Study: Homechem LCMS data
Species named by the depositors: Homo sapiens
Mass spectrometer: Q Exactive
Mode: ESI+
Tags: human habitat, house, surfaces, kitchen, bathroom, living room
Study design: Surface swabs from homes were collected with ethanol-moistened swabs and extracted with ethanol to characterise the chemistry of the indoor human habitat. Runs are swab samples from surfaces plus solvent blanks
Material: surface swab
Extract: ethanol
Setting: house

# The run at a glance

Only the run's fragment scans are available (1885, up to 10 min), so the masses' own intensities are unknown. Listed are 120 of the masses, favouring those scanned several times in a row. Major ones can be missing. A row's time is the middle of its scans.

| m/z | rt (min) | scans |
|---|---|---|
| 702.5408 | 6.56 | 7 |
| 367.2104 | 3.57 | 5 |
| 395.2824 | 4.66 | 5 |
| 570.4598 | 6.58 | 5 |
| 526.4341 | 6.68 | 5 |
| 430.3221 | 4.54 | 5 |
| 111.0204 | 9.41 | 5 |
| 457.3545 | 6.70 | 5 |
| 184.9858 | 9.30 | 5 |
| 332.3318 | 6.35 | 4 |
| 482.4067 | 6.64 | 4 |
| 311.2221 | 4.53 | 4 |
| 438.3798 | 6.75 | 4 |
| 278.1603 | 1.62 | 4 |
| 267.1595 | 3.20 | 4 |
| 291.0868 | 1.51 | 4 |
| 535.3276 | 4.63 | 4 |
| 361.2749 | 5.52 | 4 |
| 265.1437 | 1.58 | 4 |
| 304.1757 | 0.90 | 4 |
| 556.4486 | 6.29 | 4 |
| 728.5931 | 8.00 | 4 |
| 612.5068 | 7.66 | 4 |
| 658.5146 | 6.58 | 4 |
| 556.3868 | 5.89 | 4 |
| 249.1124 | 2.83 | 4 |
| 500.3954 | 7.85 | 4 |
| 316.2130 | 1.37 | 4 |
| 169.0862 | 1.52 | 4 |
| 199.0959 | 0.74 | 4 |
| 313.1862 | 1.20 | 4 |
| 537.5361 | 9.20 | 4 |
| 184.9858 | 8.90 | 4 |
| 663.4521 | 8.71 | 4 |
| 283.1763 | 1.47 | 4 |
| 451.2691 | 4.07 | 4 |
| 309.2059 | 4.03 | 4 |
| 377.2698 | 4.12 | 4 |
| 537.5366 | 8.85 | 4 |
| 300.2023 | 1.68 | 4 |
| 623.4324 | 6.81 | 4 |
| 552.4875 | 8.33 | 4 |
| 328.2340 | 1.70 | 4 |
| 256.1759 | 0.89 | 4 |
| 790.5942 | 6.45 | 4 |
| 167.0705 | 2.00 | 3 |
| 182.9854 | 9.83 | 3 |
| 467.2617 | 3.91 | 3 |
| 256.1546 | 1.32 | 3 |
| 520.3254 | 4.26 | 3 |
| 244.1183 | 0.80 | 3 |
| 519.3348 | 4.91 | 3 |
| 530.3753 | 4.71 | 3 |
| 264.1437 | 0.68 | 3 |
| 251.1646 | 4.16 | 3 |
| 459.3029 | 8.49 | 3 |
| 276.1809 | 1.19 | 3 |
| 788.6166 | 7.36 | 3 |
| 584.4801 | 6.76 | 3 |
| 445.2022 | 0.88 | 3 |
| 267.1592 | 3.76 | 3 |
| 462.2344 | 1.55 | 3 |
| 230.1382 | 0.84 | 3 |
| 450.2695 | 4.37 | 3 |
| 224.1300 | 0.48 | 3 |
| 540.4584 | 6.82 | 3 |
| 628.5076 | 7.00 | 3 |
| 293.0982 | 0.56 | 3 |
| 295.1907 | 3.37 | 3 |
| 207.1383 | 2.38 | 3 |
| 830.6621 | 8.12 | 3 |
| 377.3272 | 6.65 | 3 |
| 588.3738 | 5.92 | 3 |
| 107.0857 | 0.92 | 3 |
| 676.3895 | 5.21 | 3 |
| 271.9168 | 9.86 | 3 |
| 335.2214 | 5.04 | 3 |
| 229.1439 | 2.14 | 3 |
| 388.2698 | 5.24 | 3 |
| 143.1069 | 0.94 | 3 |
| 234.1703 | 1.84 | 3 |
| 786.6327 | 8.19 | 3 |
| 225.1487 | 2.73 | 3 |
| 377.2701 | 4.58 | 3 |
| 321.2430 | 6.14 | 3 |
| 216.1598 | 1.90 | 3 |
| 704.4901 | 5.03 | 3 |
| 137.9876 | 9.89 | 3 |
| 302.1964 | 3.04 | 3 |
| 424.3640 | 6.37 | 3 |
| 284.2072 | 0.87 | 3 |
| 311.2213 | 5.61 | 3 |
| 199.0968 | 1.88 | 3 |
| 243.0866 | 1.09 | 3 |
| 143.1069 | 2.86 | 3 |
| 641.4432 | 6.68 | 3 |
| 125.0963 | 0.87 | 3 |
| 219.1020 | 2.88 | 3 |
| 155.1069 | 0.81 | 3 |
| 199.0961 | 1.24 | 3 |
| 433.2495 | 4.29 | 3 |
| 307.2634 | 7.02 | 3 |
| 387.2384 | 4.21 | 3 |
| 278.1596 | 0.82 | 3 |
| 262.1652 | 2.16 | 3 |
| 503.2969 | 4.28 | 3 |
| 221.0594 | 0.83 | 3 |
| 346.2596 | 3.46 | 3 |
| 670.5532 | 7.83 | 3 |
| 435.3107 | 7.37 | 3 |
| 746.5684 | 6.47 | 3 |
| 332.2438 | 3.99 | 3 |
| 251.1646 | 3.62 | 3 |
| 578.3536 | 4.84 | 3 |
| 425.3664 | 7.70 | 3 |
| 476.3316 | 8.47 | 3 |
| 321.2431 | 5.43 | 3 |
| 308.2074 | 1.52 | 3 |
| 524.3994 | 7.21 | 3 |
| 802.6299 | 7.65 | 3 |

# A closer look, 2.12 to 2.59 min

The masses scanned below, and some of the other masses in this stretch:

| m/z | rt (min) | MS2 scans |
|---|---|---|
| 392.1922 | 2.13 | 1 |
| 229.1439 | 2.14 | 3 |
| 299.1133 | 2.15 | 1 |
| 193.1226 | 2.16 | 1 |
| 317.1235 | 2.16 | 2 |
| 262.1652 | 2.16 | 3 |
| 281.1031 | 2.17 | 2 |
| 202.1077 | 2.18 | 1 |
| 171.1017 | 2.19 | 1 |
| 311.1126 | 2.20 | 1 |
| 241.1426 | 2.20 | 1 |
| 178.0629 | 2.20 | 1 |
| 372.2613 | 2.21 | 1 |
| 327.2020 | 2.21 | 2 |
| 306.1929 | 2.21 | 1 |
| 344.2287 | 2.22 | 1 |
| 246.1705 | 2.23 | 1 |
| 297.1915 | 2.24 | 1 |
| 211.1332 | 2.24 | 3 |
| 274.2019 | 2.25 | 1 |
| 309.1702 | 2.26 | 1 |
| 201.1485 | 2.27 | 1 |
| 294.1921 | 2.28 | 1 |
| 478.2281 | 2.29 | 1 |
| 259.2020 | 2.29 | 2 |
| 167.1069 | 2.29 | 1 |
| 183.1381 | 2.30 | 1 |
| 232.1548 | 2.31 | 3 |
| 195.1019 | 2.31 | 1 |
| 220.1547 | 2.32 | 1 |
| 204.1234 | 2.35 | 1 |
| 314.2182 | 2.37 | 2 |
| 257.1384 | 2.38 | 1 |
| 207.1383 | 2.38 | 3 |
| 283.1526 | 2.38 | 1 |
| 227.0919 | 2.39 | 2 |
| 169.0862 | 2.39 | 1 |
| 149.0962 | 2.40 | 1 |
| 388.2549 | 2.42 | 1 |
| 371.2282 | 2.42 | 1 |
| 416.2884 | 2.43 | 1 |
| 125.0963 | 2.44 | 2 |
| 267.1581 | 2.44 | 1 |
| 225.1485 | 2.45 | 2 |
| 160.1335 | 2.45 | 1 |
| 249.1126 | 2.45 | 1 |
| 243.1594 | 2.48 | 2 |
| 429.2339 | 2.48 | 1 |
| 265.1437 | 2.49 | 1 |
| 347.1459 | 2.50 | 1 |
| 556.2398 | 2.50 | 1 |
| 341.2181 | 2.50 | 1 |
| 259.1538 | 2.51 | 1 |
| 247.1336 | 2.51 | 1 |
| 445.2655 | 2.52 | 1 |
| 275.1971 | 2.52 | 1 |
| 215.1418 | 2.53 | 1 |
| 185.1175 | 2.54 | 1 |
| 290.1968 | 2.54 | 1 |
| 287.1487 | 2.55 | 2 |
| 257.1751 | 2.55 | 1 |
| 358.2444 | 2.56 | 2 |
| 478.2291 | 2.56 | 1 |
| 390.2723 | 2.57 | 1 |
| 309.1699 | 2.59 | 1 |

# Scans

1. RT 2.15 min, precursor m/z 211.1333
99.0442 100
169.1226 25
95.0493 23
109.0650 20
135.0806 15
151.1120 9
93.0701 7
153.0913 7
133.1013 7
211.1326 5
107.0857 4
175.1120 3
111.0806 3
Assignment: Composition C12H19O3+; not identified further. Confidence 1.00.
Fragment ions: 211.1326 precursor | 169.1226 C10H17O2+ loss of C2H2O | 153.0913 C9H13O2+ loss of C3H6O | 151.1120 C10H15O+ loss of C2H4O2 | 135.0806 C9H11O+ loss of C3H8O2 | 133.1013 C10H13+ loss of C2H6O3 | 109.0650 C7H9O+ | 99.0442 C5H7O2+ | 95.0493 C6H7O+ | 93.0701 C7H9+

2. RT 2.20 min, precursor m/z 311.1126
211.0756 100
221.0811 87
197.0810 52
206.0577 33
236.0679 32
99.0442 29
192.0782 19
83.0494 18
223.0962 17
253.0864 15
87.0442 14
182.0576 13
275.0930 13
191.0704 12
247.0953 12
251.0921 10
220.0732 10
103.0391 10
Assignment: Tentative composition C15H19O7+. Confidence 0.78.
Fragment ions: 251.0921 C13H15O5+ loss of C2H4O2 | 236.0679 C12H12O5+• | 223.0962 C12H15O4+ loss of C3H4O3 | 221.0811 C12H13O4+ loss of C3H6O3 | 211.0756 C14H11O2+ | 206.0577 C11H10O4+• | 197.0810 C10H13O4+ | 192.0782 C11H12O3+• | 191.0704 C11H11O3+ | 182.0576 C9H10O4+• | 103.0391 C4H7O3+ | 99.0442 C5H7O2+ | 87.0442 C4H7O2+ | 83.0494 C5H7O+

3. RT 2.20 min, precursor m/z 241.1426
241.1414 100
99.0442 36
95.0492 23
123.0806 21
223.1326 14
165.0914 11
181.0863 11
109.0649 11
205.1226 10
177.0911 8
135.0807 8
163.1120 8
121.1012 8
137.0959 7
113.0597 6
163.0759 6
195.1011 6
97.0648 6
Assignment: Precursor loses H2O to 223.1326, C2H6O to 195.1011. Low-mass fragments fit 163.1120 C11H15O+, 137.0959 C9H13O+, 135.0807 C9H11O+, 123.0806 C8H11O+, 121.1012 C9H13+, 113.0597 C6H9O2+, 109.0649 C7H9O+, 99.0442 C5H7O2+, 97.0648 C6H9O+, 95.0492 C6H7O+.

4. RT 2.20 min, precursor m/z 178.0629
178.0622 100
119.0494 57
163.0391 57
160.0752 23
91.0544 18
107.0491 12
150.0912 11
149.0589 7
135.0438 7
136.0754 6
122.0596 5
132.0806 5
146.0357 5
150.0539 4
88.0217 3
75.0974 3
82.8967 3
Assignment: Likely calcium adduct ion: CaC4H14N2O3+. Confidence 0.57.

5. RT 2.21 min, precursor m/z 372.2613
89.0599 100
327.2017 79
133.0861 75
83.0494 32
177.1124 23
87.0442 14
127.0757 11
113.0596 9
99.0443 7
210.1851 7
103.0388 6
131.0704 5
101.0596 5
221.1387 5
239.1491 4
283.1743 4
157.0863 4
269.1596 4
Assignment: C16H38NO8+; most likely C16H34O8 as [M+NH4]+. No structure assigned. This scan alone may not settle the call. Confidence 0.77.
Structure candidates for C16H34O8 [M+NH4]+, most likely first: CCOCCOCCOCCOCCOCCOCCOCCO: 15% | not listed: 85%
Fragment ions: 327.2017 C14H31O8+ loss of C2H7N | 239.1491 C10H23O6+ | 210.1851 C13H24NO+ | 177.1124 C8H17O4+ | 133.0861 C6H13O3+ | 131.0704 C6H11O3+ | 127.0757 C7H11O2+ | 113.0596 C6H9O2+ | 103.0388 C4H7O3+ | 101.0596 C5H9O2+ | 99.0443 C5H7O2+ | 89.0599 C4H9O2+ | 87.0442 C4H7O2+ | 83.0494 C5H7O+

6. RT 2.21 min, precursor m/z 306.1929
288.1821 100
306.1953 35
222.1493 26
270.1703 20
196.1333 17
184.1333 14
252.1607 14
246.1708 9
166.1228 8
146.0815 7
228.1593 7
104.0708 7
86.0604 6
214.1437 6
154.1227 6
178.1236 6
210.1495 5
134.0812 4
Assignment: C14H28NO6+; most likely C14H27NO6 as [M+H]+. No structure assigned.

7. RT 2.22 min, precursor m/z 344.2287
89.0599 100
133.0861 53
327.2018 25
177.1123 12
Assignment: Best structure, with high confidence: heptaethylene glycol, OCCOCCOCCOCCOCCOCCOCCO (C14H30O8, [M+NH4]+). Confidence 0.96. Likely class: Organooxygen compounds.
Structure candidates for C14H30O8 [M+NH4]+, most likely first: heptaethylene glycol, OCCOCCOCCOCCOCCOCCOCCO: 96% | not listed: 4%
Fragment ions: 327.2018 C14H31O8+ loss of NH3 | 177.1123 C8H17O4+ | 133.0861 C6H13O3+ | 89.0599 C4H9O2+

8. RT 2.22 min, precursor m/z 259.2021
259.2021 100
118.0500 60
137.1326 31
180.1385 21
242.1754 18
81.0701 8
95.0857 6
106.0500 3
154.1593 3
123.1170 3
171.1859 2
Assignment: Level 4: C13H26N2O3 | [M+H]+.
Fragment ions: 259.2021 precursor | 242.1754 C13H24NO3+ loss of NH3 | 180.1385 C11H18NO+ | 171.1859 C10H23N2+ loss of C3H4O3 | 154.1593 C10H20N+ | 137.1326 C10H17+ | 123.1170 C9H15+ | 118.0500 C4H8NO3+ | 106.0500 C3H8NO3+ | 95.0857 C7H11+ | 81.0701 C6H9+

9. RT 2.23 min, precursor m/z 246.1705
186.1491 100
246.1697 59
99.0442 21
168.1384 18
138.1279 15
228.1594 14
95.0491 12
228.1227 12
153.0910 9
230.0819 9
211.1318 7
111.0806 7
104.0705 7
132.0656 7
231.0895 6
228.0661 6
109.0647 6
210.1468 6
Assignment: Composition C12H24NO4+; not identified further. Confidence 0.98.
Fragment ions: 246.1697 precursor | 228.1594 C12H22NO3+ loss of H2O | 186.1491 C10H20NO2+ loss of C2H4O2 | 168.1384 C10H18NO+ loss of C2H6O3 | 153.0910 C9H13O2+ | 138.1279 C9H16N+ | 132.0656 C5H10NO3+ | 111.0806 C7H11O+ | 109.0647 C7H9O+ | 104.0705 C4H10NO2+ | 99.0442 C5H7O2+ | 95.0491 C6H7O+

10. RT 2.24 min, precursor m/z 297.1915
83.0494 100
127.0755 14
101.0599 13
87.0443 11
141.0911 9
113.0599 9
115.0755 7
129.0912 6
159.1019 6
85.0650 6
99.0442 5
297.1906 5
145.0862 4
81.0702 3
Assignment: Tentative composition C13H29O7+. Confidence 0.59.
Fragment ions: 297.1906 precursor | 159.1019 C8H15O3+ | 145.0862 C7H13O3+ | 141.0911 C8H13O2+ | 129.0912 C7H13O2+ | 127.0755 C7H11O2+ | 115.0755 C6H11O2+ | 113.0599 C6H9O2+ | 101.0599 C5H9O2+ | 99.0442 C5H7O2+ | 87.0443 C4H7O2+ | 85.0650 C5H9O+ | 83.0494 C5H7O+

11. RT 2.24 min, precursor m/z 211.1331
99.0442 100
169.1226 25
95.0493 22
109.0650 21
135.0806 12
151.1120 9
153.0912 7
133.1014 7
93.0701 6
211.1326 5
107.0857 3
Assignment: Composition C12H19O3+; not identified further. Confidence 1.00.
Fragment ions: 211.1326 precursor | 169.1226 C10H17O2+ loss of C2H2O | 153.0912 C9H13O2+ loss of C3H6O | 151.1120 C10H15O+ loss of C2H4O2 | 135.0806 C9H11O+ loss of C3H8O2 | 133.1014 C10H13+ loss of C2H6O3 | 109.0650 C7H9O+ | 99.0442 C5H7O2+ | 95.0493 C6H7O+ | 93.0701 C7H9+

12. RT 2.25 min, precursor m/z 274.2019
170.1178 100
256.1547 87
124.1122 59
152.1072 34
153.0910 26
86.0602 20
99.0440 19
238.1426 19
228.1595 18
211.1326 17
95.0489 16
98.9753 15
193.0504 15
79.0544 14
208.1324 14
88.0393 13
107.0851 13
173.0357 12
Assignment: Tentative composition C14H28NO4+. Confidence 0.59.
Fragment ions: 228.1595 C12H22NO3+ loss of C2H6O | 211.1326 C12H19O3+ | 170.1178 C9H16NO2+ | 124.1122 C8H14N+ | 107.0851 C8H11+ | 99.0440 C5H7O2+ | 95.0489 C6H7O+ | 88.0393 C3H6NO2+ | 86.0602 C4H8NO+ | 79.0544 C6H7+

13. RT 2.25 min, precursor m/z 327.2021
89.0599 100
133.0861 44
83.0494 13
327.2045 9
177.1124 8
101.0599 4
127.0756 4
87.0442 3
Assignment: Comes out with scan 7, and the two masses fit one molecule, C14H30O8, as [M+NH4]+ there and [M+H]+ here. So this ion is probably C14H31O8+.
Fragment ions: 327.2045 precursor | 177.1124 C8H17O4+ | 133.0861 C6H13O3+ | 101.0599 C5H9O2+ | 89.0599 C4H9O2+ | 83.0494 C5H7O+

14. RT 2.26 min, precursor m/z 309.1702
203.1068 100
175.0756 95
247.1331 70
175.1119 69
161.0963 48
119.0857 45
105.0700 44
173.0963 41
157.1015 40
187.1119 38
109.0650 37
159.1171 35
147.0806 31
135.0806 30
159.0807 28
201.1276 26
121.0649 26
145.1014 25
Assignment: Composition C17H25O5+; not identified further. Confidence 0.97.
Fragment ions: 247.1331 C15H19O3+ loss of C2H6O2 | 203.1068 C13H15O2+ | 201.1276 C14H17O+ | 187.1119 C13H15O+ | 175.1119 C12H15O+ | 175.0756 C11H11O2+ | 173.0963 C12H13O+ | 161.0963 C11H13O+ | 159.1171 C12H15+ | 159.0807 C11H11O+ | 157.1015 C12H13+ | 147.0806 C10H11O+ | 145.1014 C11H13+ | 135.0806 C9H11O+ | 121.0649 C8H9O+ | 119.0857 C9H11+ | 109.0650 C7H9O+ | 105.0700 C8H9+

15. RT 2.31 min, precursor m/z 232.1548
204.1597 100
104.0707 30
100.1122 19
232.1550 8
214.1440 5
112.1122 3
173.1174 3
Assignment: Composition C11H22NO4+; not identified further. Confidence 0.99.
Fragment ions: 232.1550 precursor | 214.1440 C11H20NO3+ loss of H2O | 204.1597 C10H22NO3+ loss of CO | 104.0707 C4H10NO2+ | 100.1122 C6H14N+

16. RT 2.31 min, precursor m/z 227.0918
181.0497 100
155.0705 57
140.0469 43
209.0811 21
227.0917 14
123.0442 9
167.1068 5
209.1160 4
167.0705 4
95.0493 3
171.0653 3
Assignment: [M+H]+ of C11H14O5; a weak lead is COc1cc(C(=O)CCO)cc(OC)c1O or something close to it. Confidence 0.50. Likely class: Organooxygen compounds.
Structure candidates for C11H14O5 [M+H]+, most likely first: COc1cc(C(=O)CCO)cc(OC)c1O: 40% | not listed: 60%
Fragment ions: 227.0917 precursor | 209.0811 C11H13O4+ loss of H2O | 181.0497 C9H9O4+ loss of C2H6O | 155.0705 C8H11O3+ loss of C3H4O2 | 140.0469 C7H8O3+• | 123.0442 C7H7O2+

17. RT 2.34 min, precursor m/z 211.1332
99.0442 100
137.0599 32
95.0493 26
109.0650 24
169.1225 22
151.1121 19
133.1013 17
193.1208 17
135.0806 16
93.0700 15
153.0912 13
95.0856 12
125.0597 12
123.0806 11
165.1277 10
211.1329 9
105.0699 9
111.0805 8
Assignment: Composition C12H19O3+; not identified further. Confidence 1.00.
Fragment ions: 211.1329 precursor | 169.1225 C10H17O2+ loss of C2H2O | 165.1277 C11H17O+ loss of CH2O2 | 153.0912 C9H13O2+ loss of C3H6O | 151.1121 C10H15O+ loss of C2H4O2 | 137.0599 C8H9O2+ loss of C4H10O | 135.0806 C9H11O+ loss of C3H8O2 | 133.1013 C10H13+ loss of C2H6O3 | 125.0597 C7H9O2+ loss of C5H10O | 123.0806 C8H11O+ loss of C4H8O2 | 111.0805 C7H11O+ | 109.0650 C7H9O+ | 105.0699 C8H9+ | 99.0442 C5H7O2+ | 95.0856 C7H11+ | 95.0493 C6H7O+ | 93.0700 C7H9+

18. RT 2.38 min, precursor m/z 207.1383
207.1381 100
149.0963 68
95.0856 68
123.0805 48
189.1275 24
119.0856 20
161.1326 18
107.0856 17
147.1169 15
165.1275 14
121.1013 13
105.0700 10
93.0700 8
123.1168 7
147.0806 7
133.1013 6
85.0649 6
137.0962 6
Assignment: Composition C13H19O2+; not identified further. Confidence 1.00.
Fragment ions: 207.1381 precursor | 189.1275 C13H17O+ loss of H2O | 165.1275 C11H17O+ loss of C2H2O | 161.1326 C12H17+ loss of CH2O2 | 149.0963 C10H13O+ loss of C3H6O | 147.1169 C11H15+ loss of C2H4O2 | 147.0806 C10H11O+ loss of C3H8O | 137.0962 C9H13O+ loss of C4H6O | 133.1013 C10H13+ loss of C3H6O2 | 123.1168 C9H15+ loss of C4H4O2 | 123.0805 C8H11O+ loss of C5H8O | 121.1013 C9H13+ loss of C4H6O2 | 119.0856 C9H11+ loss of C4H8O2 | 107.0856 C8H11+ | 105.0700 C8H9+ | 95.0856 C7H11+ | 93.0700 C7H9+ | 85.0649 C5H9O+

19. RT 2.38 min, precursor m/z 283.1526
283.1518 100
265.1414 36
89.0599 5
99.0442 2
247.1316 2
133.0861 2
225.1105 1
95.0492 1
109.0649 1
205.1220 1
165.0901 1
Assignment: Tentative composition C13H24NaO5+. This scan alone may not settle the call. Confidence 0.88.
Fragment ions: 283.1518 precursor | 265.1414 C13H22NaO4+ loss of H2O | 225.1105 C10H18NaO4+ loss of C3H6O | 133.0861 C6H13O3+ | 99.0442 C5H7O2+ | 89.0599 C4H9O2+

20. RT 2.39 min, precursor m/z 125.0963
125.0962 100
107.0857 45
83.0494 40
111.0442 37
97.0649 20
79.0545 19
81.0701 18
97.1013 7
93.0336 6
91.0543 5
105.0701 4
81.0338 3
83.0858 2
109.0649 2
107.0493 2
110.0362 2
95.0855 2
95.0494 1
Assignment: C8H13O+; most likely C8H12O as [M+H]+. No structure assigned. Confidence 0.79. Likely class: Organooxygen compounds.
Structure candidates for C8H12O [M+H]+, most likely first: 2,4-dimethylcyclohex-2-en-1-one, CC1=CC(C)CCC1=O: 6% | 3,4-dimethylcyclohex-2-en-1-one, CC1=CC(=O)CCC1C: 6% | 1-(5-methylcyclopenten-1-yl)ethanone, CC(=O)C1=CCCC1C: 3% | 2,3-Dimethyl-2-cyclohexen-1-one, CC1=C(C)C(=O)CCC1: 3% | not listed: 82%
Fragment ions: 125.0962 precursor | 109.0649 C7H9O+ loss of CH4 | 107.0857 C8H11+ loss of H2O | 97.1013 C7H13+ loss of CO | 97.0649 C6H9O+ loss of C2H4 | 95.0855 C7H11+ loss of CH2O | 91.0543 C7H7+ | 83.0858 C6H11+ loss of C2H2O | 83.0494 C5H7O+ loss of C3H6 | 81.0701 C6H9+ loss of C2H4O | 81.0338 C5H5O+ loss of C3H8 | 79.0545 C6H7+ loss of C2H6O

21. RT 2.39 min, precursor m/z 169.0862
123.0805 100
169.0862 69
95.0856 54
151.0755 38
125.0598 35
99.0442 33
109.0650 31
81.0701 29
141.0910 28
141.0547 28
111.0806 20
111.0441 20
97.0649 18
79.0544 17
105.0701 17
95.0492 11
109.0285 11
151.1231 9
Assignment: Composition C9H13O3+; not identified further. Confidence 0.99.
Fragment ions: 169.0862 precursor | 151.0755 C9H11O2+ loss of H2O | 141.0910 C8H13O2+ loss of CO | 141.0547 C7H9O3+ loss of C2H4 | 125.0598 C7H9O2+ loss of C2H4O | 123.0805 C8H11O+ loss of CH2O2 | 111.0806 C7H11O+ loss of C2H2O2 | 111.0441 C6H7O2+ loss of C3H6O | 109.0650 C7H9O+ loss of C2H4O2 | 109.0285 C6H5O2+ loss of C3H8O | 105.0701 C8H9+ loss of CH2O2 + H2O | 99.0442 C5H7O2+ loss of C4H6O | 97.0649 C6H9O+ loss of C3H4O2 | 95.0856 C7H11+ loss of C2H2O3 | 95.0492 C6H7O+ loss of C3H6O2 | 81.0701 C6H9+ loss of C3H4O3 | 79.0544 C6H7+ loss of C3H6O3

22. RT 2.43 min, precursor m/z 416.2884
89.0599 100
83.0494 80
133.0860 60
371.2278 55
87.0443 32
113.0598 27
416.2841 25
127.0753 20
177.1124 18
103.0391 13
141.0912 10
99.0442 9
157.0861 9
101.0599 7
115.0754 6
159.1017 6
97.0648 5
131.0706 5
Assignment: Low-mass fragments fit 159.1017 C8H15O3+, 157.0861 C8H13O3+, 141.0912 C8H13O2+, 133.0860 C6H13O3+, 131.0706 C6H11O3+, 127.0753 C7H11O2+, 115.0754 C6H11O2+, 113.0598 C6H9O2+, 103.0391 C4H7O3+, 101.0599 C5H9O2+, 99.0442 C5H7O2+, 97.0648 C6H9O+, 89.0599 C4H9O2+, 87.0443 C4H7O2+, 83.0494 C5H7O+. Commonly read as 133.0860 (polyethylene glycol unit), 89.0599 (polyethylene glycol unit), though other structures fit.

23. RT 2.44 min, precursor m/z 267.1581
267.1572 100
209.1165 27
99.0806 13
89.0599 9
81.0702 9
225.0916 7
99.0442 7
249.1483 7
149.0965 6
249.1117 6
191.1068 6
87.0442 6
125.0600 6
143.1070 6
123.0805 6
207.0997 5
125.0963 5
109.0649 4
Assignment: Precursor loses H2O to 249.1483. Low-mass fragments fit 149.0965 C10H13O+, 143.1070 C8H15O2+, 125.0963 C8H13O+, 125.0600 C7H9O2+, 123.0805 C8H11O+, 109.0649 C7H9O+, 99.0806 C6H11O+, 99.0442 C5H7O2+, 89.0599 C4H9O2+, 87.0442 C4H7O2+, 81.0702 C6H9+. Commonly read as 89.0599 (polyethylene glycol unit), though other structures fit.

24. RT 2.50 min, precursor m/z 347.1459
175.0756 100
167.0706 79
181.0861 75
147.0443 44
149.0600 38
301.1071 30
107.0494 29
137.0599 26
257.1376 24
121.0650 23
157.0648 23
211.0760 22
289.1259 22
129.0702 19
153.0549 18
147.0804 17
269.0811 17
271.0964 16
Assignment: Low-mass fragments fit 153.0549 C8H9O3+, 129.0702 C10H9+, 121.0650 C8H9O+, 107.0494 C7H7O+. Ranked ion formulas (unconfirmed): C14H23N2O8+, score 0.10.

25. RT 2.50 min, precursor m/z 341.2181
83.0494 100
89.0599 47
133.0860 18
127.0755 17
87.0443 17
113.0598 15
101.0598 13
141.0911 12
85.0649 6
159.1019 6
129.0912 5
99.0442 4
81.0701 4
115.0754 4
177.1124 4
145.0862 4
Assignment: [M+H]+ of C15H32O8; best candidate, uncertain: COCCOCCOCCOCCOCCOCCOCCO. This scan alone may not settle the call. Confidence 0.50.
Structure candidates for C15H32O8 [M+H]+, most likely first: COCCOCCOCCOCCOCCOCCOCCO: 50% | not listed: 50%
Fragment ions: 159.1019 C8H15O3+ | 141.0911 C8H13O2+ | 133.0860 C6H13O3+ | 129.0912 C7H13O2+ | 127.0755 C7H11O2+ | 115.0754 C6H11O2+ | 113.0598 C6H9O2+ | 101.0598 C5H9O2+ | 99.0442 C5H7O2+ | 89.0599 C4H9O2+ | 87.0443 C4H7O2+ | 85.0649 C5H9O+ | 83.0494 C5H7O+ | 81.0701 C6H9+

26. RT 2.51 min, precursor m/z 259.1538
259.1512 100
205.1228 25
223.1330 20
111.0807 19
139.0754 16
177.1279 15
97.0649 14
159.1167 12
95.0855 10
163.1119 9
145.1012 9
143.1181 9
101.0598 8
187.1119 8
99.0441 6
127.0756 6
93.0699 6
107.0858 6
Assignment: Precursor loses 2 H2O to 223.1330, 3 H2O to 205.1228. Low-mass fragments fit 143.1181 C7H15N2O+, 127.0756 C7H11O2+, 111.0807 C7H11O+, 107.0858 C8H11+, 101.0598 C5H9O2+, 99.0441 C5H7O2+, 97.0649 C6H9O+, 95.0855 C7H11+, 93.0699 C7H9+.

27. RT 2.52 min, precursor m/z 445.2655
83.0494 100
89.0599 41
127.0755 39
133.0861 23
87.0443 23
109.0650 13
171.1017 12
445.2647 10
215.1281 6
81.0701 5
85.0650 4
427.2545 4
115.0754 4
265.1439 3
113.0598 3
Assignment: C19H41O11+; most likely C19H40O11 as [M+H]+. No structure assigned. Confidence 0.81.
Fragment ions: 445.2647 precursor | 215.1281 C11H19O4+ | 171.1017 C9H15O3+ | 133.0861 C6H13O3+ | 127.0755 C7H11O2+ | 109.0650 C7H9O+ | 89.0599 C4H9O2+ | 87.0443 C4H7O2+ | 83.0494 C5H7O+ | 81.0701 C6H9+

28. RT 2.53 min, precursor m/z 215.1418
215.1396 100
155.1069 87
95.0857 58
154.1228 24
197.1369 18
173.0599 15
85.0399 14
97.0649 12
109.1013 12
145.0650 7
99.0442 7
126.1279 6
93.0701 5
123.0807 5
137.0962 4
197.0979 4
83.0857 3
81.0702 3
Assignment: Tentative composition C10H19N2O3+. Confidence 0.83.
Fragment ions: 215.1396 precursor | 155.1069 C9H15O2+ loss of CH4N2O | 154.1228 C9H16NO+ loss of CH3NO2 | 137.0962 C9H13O+ loss of CH6N2O2 | 126.1279 C8H16N+ loss of C2H3NO3 | 123.0807 C8H11O+ loss of C2H8N2O2 | 109.1013 C8H13+ | 99.0442 C5H7O2+ | 97.0649 C6H9O+ | 95.0857 C7H11+ | 93.0701 C7H9+ | 85.0399 C3H5N2O+

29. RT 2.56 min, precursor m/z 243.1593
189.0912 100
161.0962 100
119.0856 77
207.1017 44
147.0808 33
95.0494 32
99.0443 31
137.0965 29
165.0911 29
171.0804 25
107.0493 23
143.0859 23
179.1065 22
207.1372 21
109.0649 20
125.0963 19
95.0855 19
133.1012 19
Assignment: C13H23O4+; most likely C13H22O4 as [M+H]+. No structure assigned. Confidence 0.80.
Fragment ions: 179.1065 C11H15O2+ | 165.0911 C10H13O2+ | 161.0962 C11H13O+ | 147.0808 C10H11O+ | 143.0859 C11H11+ | 137.0965 C9H13O+ | 133.1012 C10H13+ | 125.0963 C8H13O+ | 119.0856 C9H11+ | 109.0649 C7H9O+ | 107.0493 C7H7O+ | 99.0443 C5H7O2+ | 95.0855 C7H11+ | 95.0494 C6H7O+

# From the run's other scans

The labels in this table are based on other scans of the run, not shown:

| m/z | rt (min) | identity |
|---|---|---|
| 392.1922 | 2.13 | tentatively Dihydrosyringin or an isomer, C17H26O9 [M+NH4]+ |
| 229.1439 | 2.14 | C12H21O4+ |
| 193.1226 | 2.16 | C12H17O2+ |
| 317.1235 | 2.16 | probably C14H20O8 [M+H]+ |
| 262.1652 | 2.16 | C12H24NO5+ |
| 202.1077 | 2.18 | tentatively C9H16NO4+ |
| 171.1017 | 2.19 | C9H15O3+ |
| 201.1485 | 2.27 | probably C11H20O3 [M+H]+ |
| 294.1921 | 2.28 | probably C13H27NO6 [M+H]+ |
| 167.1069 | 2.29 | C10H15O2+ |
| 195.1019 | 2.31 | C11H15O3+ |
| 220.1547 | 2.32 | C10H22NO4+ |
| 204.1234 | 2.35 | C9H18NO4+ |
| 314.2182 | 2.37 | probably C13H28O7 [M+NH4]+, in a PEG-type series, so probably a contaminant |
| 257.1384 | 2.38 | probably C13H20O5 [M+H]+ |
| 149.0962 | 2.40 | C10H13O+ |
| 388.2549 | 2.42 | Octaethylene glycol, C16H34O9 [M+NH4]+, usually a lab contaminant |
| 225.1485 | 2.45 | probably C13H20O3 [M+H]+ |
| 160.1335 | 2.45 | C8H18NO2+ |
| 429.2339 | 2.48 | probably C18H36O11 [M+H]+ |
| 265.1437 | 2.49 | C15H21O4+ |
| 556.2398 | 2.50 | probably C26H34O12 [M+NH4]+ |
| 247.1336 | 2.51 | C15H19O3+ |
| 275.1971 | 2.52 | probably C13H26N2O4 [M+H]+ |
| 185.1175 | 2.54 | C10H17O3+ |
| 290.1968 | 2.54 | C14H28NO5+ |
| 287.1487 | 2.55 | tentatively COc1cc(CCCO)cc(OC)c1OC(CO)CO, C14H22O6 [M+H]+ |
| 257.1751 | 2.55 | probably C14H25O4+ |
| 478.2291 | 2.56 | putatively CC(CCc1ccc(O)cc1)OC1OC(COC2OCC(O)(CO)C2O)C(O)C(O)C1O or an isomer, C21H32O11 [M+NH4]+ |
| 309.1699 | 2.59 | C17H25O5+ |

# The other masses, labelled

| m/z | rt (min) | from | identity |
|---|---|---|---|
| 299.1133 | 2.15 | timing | probably [M+H-H2O]+ of the molecule that gives 317.1235 (C14H20O8) |
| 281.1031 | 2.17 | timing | probably [M+H-2H2O]+ of the molecule that gives 317.1235 (C14H20O8) |
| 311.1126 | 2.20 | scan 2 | tentatively C15H19O7+ |
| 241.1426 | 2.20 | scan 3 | unlabelled |
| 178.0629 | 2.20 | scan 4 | probably a calcium adduct ion |
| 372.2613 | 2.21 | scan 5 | probably C16H34O8 [M+NH4]+ |
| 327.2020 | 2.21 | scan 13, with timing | probably [M+H]+ of the molecule that gives 344.2287 (heptaethylene glycol), usually a lab contaminant |
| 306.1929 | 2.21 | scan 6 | probably C14H27NO6 [M+H]+ |
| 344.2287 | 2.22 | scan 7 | heptaethylene glycol, C14H30O8 [M+NH4]+, usually a lab contaminant |
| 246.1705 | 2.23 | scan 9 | C12H24NO4+ |
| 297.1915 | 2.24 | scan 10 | tentatively C13H29O7+, in a PEG-type series, so probably a contaminant |
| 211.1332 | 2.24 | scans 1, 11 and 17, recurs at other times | C12H19O3+ (perhaps background, or a peak's tail) |
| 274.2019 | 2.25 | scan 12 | tentatively C14H28NO4+ |
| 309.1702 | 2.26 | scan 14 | C17H25O5+ |
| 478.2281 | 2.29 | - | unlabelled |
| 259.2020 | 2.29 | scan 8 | probably C13H26N2O3 [M+H]+ |
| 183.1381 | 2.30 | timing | probably [M+H-H2O]+ of the molecule that gives 201.1485 (C11H20O3) |
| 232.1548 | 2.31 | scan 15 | C11H22NO4+ |
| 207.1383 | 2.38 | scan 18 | C13H19O2+ |
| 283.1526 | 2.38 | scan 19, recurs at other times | tentatively C13H24NaO5+ (perhaps background, or a peak's tail) |
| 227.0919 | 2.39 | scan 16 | tentatively COc1cc(C(=O)CCO)cc(OC)c1O or an isomer, C11H14O5 [M+H]+ |
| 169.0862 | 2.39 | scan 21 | C9H13O3+ |
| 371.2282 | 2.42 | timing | probably [M+H]+ of the molecule that gives 388.2549 (Octaethylene glycol), usually a lab contaminant |
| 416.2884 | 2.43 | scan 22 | unlabelled |
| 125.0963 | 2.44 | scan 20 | probably C8H12O [M+H]+ |
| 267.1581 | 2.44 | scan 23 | unlabelled |
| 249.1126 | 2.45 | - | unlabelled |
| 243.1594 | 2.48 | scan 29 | probably C13H22O4 [M+H]+ |
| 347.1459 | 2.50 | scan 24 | unlabelled |
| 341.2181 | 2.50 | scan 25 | tentatively COCCOCCOCCOCCOCCOCCOCCO, C15H32O8 [M+H]+, usually a lab contaminant |
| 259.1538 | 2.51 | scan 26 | unlabelled |
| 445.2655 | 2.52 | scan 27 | probably C19H40O11 [M+H]+ |
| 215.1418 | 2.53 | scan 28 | tentatively C10H19N2O3+ |
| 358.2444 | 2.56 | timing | probably [M+NH4]+ of the molecule that gives 341.2181 (tentatively COCCOCCOCCOCCOCCOCCOCCO), usually a lab contaminant |
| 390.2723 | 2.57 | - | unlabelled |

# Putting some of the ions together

- At 2.16 min, 3 masses probably come from one molecule, C14H20O8: 317.1235 [M+H]+, 299.1133 [M+H-H2O]+ and 281.1031 [M+H-2H2O]+.
- At 2.22 min, 2 masses probably come from one molecule, heptaethylene glycol (C14H30O8), usually a lab contaminant: 344.2287 [M+NH4]+ and 327.2020 [M+H]+.
- At 2.27 min, 2 masses probably come from one molecule, C11H20O3: 201.1485 [M+H]+ and 183.1381 [M+H-H2O]+.
- At 2.42 min, 2 masses probably come from one molecule, Octaethylene glycol (C16H34O9), usually a lab contaminant: 388.2549 [M+NH4]+ and 371.2282 [M+H]+.
- At 2.50 min, 2 masses probably come from one molecule, tentatively COCCOCCOCCOCCOCCOCCOCCO (C15H32O8), usually a lab contaminant: 341.2181 [M+H]+ and 358.2444 [M+NH4]+.